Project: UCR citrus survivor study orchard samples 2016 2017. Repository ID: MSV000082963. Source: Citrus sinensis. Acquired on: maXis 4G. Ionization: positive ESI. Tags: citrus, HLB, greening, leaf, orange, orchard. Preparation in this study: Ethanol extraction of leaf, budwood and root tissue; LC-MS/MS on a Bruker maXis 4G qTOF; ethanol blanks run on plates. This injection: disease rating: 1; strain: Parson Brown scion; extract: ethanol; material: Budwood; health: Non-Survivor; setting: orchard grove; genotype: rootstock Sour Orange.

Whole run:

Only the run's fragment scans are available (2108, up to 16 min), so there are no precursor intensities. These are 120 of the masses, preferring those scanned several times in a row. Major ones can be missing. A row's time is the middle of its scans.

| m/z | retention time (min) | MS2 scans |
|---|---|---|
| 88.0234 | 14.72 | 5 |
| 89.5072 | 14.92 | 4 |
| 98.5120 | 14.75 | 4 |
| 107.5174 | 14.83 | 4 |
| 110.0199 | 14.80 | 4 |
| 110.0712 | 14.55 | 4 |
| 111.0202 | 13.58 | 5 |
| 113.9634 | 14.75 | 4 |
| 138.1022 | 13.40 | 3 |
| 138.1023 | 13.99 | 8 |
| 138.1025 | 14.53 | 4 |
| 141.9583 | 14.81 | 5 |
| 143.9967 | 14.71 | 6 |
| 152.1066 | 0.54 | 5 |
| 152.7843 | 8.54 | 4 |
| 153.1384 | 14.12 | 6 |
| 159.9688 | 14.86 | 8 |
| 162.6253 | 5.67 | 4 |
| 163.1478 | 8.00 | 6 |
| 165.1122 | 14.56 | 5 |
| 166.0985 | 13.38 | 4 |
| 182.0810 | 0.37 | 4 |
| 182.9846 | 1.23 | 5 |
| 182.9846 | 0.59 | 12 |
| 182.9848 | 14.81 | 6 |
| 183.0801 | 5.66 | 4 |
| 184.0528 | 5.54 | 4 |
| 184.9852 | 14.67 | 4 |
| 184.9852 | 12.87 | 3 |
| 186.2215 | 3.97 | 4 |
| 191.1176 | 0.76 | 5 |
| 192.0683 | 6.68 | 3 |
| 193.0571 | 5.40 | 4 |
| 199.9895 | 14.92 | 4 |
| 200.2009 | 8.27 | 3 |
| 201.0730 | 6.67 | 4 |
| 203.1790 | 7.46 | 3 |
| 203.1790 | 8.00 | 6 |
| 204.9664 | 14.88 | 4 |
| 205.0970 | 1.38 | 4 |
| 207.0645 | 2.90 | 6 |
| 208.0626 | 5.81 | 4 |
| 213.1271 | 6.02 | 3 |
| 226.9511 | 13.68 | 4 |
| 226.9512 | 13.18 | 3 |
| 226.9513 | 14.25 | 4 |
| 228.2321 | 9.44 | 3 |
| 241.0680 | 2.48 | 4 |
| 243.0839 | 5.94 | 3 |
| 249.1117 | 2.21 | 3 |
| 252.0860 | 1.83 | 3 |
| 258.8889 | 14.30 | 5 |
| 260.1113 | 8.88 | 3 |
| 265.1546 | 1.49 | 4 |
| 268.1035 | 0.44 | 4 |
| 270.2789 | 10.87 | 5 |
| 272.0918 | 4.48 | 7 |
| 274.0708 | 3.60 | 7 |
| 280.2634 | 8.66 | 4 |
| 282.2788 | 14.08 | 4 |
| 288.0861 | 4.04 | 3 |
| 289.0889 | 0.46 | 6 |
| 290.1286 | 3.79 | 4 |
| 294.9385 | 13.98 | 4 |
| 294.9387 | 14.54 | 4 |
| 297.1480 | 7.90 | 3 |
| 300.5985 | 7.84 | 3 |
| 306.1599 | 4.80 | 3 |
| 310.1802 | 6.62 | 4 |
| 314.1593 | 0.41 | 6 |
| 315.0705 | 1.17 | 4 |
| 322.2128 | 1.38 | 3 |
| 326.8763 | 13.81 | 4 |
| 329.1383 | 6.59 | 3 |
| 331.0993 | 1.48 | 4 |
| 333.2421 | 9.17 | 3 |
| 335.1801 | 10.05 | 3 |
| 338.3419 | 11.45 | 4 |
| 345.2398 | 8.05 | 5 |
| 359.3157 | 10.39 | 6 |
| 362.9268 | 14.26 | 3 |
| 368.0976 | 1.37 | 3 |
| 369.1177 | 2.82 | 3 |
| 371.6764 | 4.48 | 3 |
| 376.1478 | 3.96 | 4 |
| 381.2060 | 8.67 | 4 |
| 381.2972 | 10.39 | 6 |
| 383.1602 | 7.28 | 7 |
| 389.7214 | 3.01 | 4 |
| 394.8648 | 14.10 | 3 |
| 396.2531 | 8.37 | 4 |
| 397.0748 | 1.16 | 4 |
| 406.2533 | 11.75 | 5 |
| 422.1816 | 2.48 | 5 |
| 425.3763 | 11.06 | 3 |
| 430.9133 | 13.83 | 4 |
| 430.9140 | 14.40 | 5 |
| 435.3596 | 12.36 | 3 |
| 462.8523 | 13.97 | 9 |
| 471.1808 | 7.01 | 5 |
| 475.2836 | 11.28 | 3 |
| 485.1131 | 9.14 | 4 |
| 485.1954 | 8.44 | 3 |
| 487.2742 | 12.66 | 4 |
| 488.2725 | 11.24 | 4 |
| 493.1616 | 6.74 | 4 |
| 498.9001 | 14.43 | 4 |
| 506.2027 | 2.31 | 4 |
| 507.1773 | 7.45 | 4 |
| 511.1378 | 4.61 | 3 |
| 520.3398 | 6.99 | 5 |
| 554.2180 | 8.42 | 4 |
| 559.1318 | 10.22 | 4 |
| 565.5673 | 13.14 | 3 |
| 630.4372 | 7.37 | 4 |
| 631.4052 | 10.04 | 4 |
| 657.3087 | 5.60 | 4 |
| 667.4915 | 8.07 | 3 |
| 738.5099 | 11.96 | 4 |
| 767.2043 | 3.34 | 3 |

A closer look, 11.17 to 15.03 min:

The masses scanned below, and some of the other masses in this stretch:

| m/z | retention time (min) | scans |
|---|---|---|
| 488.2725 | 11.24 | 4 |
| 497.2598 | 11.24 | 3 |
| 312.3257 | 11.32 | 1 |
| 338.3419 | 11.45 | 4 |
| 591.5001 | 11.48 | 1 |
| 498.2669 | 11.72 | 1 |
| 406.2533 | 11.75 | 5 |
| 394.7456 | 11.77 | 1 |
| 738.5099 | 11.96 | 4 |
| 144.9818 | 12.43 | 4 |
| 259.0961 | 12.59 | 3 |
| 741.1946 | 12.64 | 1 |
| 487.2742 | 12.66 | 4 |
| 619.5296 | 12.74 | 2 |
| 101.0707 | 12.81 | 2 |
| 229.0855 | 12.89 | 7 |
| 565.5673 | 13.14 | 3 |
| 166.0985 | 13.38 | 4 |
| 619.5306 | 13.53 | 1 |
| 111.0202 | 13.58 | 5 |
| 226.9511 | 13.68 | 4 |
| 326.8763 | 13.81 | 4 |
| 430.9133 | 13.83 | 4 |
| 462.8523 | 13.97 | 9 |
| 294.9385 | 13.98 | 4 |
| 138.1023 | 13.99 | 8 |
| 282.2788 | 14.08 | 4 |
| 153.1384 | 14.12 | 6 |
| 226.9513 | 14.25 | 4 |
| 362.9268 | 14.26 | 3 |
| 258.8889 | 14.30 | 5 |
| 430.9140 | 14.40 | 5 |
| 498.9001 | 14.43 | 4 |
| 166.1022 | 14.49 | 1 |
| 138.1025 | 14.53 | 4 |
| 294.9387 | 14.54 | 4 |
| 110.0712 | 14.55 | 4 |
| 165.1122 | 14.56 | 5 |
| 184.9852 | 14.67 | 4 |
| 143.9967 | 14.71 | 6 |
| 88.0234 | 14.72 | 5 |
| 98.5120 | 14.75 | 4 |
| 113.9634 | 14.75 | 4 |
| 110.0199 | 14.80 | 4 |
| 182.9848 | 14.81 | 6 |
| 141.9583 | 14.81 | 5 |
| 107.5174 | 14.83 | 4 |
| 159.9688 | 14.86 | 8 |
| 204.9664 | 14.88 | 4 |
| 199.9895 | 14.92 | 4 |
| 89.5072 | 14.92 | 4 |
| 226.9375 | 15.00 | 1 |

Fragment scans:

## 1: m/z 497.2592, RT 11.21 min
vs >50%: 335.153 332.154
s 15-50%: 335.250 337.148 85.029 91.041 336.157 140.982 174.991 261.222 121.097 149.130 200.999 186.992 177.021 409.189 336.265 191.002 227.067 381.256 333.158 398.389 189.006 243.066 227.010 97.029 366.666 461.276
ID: Fragments with one fitting formula: 121.097 C4H13N2O2+, 97.029 C5H5O2+.

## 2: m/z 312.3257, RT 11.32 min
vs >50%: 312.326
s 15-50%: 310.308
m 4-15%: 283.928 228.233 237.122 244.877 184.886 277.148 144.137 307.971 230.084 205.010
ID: Tentative composition C20H42NO+.

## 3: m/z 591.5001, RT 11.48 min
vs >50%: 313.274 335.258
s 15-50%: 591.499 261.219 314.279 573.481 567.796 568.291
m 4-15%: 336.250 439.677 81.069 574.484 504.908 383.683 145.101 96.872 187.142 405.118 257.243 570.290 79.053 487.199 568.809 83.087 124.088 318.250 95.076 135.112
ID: Fragments with one fitting formula: 145.101 C11H13+, 135.112 C5H15N2O2+.

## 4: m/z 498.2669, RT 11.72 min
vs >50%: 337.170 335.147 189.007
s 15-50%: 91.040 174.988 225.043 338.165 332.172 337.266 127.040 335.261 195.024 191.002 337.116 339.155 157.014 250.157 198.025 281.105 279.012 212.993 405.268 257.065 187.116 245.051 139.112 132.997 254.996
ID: Fragments with one fitting formula: 139.112 C9H15O+.

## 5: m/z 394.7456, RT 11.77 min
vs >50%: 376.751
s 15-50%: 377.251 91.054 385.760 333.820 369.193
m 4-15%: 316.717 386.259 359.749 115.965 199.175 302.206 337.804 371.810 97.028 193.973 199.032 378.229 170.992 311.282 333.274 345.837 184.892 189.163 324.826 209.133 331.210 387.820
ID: Fragments with one fitting formula: 97.028 C5H5O2+, 91.054 C7H7+.

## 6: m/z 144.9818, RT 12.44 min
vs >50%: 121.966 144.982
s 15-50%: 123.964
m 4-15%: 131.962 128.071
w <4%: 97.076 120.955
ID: Reads as inorganic or metal-containing ion. Confidence 0.80.

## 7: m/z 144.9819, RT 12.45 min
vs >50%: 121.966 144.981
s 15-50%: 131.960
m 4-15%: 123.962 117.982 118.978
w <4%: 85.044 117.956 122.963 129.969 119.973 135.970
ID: Reads as inorganic or metal-containing ion. Confidence 0.80.

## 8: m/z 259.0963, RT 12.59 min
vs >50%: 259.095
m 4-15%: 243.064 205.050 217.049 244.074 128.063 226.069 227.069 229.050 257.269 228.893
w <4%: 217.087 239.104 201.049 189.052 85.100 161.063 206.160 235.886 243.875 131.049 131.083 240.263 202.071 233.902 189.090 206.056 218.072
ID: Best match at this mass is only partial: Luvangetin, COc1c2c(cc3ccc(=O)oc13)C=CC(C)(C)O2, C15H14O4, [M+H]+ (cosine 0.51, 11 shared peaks). Ranked ion formulas (unconfirmed): C15H15O4+, score 0.31. Neutral losses: CH4O to 227.069, C3H6 to 217.049.

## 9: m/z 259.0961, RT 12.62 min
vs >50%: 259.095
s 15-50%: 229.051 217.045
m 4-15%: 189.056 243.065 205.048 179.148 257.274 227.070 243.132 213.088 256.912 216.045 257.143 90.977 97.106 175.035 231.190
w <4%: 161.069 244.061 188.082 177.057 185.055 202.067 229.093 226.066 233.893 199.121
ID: Composition C15H15O4+; not identified further.

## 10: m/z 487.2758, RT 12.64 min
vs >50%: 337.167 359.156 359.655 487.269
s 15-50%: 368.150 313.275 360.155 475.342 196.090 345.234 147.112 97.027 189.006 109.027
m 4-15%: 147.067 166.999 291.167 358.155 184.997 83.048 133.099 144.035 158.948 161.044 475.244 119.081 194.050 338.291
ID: Fragments with one fitting formula: 147.112 C6H15N2O2+, 147.067 C7H7N4+, 119.081 C4H11N2O2+.

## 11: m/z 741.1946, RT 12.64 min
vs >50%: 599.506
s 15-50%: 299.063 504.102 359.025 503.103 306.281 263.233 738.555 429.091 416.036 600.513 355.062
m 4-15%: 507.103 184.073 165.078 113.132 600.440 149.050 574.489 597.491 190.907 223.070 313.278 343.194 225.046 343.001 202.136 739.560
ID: Reads as siloxane background ion. A better scan would help confirm this. Confidence 0.93.

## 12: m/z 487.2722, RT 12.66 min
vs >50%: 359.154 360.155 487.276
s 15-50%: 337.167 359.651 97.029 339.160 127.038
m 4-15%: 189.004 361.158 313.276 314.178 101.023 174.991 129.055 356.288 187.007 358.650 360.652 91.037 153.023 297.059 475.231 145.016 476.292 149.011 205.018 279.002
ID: Fragments with one fitting formula: 101.023 C4H5O3+, 97.029 C5H5O2+.

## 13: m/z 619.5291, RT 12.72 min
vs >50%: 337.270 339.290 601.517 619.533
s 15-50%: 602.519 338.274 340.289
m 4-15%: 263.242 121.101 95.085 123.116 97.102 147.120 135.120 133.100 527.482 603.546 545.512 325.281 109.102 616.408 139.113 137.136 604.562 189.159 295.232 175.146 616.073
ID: Neutral losses: H2O to 601.517. Fragments with one fitting formula: 121.101 C9H13+, 95.085 C7H11+.

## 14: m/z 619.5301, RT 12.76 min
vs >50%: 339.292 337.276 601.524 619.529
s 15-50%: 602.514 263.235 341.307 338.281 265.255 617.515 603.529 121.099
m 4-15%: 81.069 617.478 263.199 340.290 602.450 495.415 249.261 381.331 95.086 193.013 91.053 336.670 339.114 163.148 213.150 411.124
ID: Tentative composition C39H71O5+.

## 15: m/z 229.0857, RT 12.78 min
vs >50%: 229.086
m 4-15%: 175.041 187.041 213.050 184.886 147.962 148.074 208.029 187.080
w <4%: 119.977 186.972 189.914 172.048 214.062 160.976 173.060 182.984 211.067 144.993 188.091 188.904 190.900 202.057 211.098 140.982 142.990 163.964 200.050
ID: Tentative composition C14H13O3+.

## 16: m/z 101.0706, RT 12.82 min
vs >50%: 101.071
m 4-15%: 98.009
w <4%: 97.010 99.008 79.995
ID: Tentative composition C4H9N2O+.

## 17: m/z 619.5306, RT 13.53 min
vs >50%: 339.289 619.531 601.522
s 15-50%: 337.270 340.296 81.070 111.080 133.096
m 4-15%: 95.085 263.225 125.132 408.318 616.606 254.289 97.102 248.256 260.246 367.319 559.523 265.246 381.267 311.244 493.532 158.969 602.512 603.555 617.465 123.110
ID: Tentative composition C39H71O5+.

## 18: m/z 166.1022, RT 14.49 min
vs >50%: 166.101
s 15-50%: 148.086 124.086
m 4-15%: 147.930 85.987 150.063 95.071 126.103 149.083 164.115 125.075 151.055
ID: Unassigned.

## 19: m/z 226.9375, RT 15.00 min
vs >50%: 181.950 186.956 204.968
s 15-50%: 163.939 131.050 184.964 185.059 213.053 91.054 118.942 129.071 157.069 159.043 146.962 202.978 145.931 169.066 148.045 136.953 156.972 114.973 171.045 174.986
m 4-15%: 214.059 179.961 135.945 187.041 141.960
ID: Not annotated.

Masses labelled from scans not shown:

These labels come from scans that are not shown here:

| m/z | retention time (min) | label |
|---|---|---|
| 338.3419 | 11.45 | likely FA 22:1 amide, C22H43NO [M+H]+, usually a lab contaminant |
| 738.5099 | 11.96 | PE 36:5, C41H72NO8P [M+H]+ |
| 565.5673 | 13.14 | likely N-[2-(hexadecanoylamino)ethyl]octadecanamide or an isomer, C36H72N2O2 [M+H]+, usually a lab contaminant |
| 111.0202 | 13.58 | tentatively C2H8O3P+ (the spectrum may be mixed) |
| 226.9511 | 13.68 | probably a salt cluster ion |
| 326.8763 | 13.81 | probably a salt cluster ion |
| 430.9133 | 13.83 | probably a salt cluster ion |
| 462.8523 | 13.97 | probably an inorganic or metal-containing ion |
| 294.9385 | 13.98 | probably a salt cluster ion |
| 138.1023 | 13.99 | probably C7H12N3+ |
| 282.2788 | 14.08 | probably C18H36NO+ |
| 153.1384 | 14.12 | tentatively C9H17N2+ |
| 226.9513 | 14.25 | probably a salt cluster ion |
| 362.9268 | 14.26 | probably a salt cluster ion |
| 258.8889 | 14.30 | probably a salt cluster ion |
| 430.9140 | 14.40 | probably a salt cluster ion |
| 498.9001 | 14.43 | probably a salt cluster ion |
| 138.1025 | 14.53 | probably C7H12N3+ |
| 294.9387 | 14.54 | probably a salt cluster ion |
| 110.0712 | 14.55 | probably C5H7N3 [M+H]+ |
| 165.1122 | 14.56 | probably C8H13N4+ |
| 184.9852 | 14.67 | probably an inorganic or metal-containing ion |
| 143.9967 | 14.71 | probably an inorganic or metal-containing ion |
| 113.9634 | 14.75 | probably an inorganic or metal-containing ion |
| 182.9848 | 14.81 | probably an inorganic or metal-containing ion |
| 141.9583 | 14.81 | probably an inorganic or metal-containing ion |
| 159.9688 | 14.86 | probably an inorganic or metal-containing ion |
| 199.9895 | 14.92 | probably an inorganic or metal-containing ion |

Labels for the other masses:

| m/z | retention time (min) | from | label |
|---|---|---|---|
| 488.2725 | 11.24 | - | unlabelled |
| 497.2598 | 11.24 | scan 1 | unlabelled |
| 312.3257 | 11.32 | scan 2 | tentatively C20H42NO+ |
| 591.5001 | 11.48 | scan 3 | unlabelled |
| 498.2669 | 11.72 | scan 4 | unlabelled |
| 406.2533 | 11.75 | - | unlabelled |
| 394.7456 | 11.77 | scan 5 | unlabelled |
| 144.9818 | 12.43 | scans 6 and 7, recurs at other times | probably an inorganic or metal-containing ion (perhaps background, or a peak's tail) |
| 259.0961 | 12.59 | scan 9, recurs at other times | probably C15H15O4+ (perhaps background, or a peak's tail) |
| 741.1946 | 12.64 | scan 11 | probably a siloxane background ion |
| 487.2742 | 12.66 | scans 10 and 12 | unlabelled |
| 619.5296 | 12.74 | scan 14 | tentatively C39H71O5+ |
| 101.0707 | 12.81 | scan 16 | tentatively C4H9N2O+ |
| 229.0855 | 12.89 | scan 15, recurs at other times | tentatively C14H13O3+ (perhaps background, or a peak's tail) |
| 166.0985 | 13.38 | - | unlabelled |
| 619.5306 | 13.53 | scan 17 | tentatively C39H71O5+ |
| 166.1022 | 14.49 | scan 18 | unlabelled |
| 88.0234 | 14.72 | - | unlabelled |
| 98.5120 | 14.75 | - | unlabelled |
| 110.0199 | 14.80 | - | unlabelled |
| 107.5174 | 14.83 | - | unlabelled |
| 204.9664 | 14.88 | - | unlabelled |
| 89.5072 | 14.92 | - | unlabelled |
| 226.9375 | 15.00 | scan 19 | unlabelled |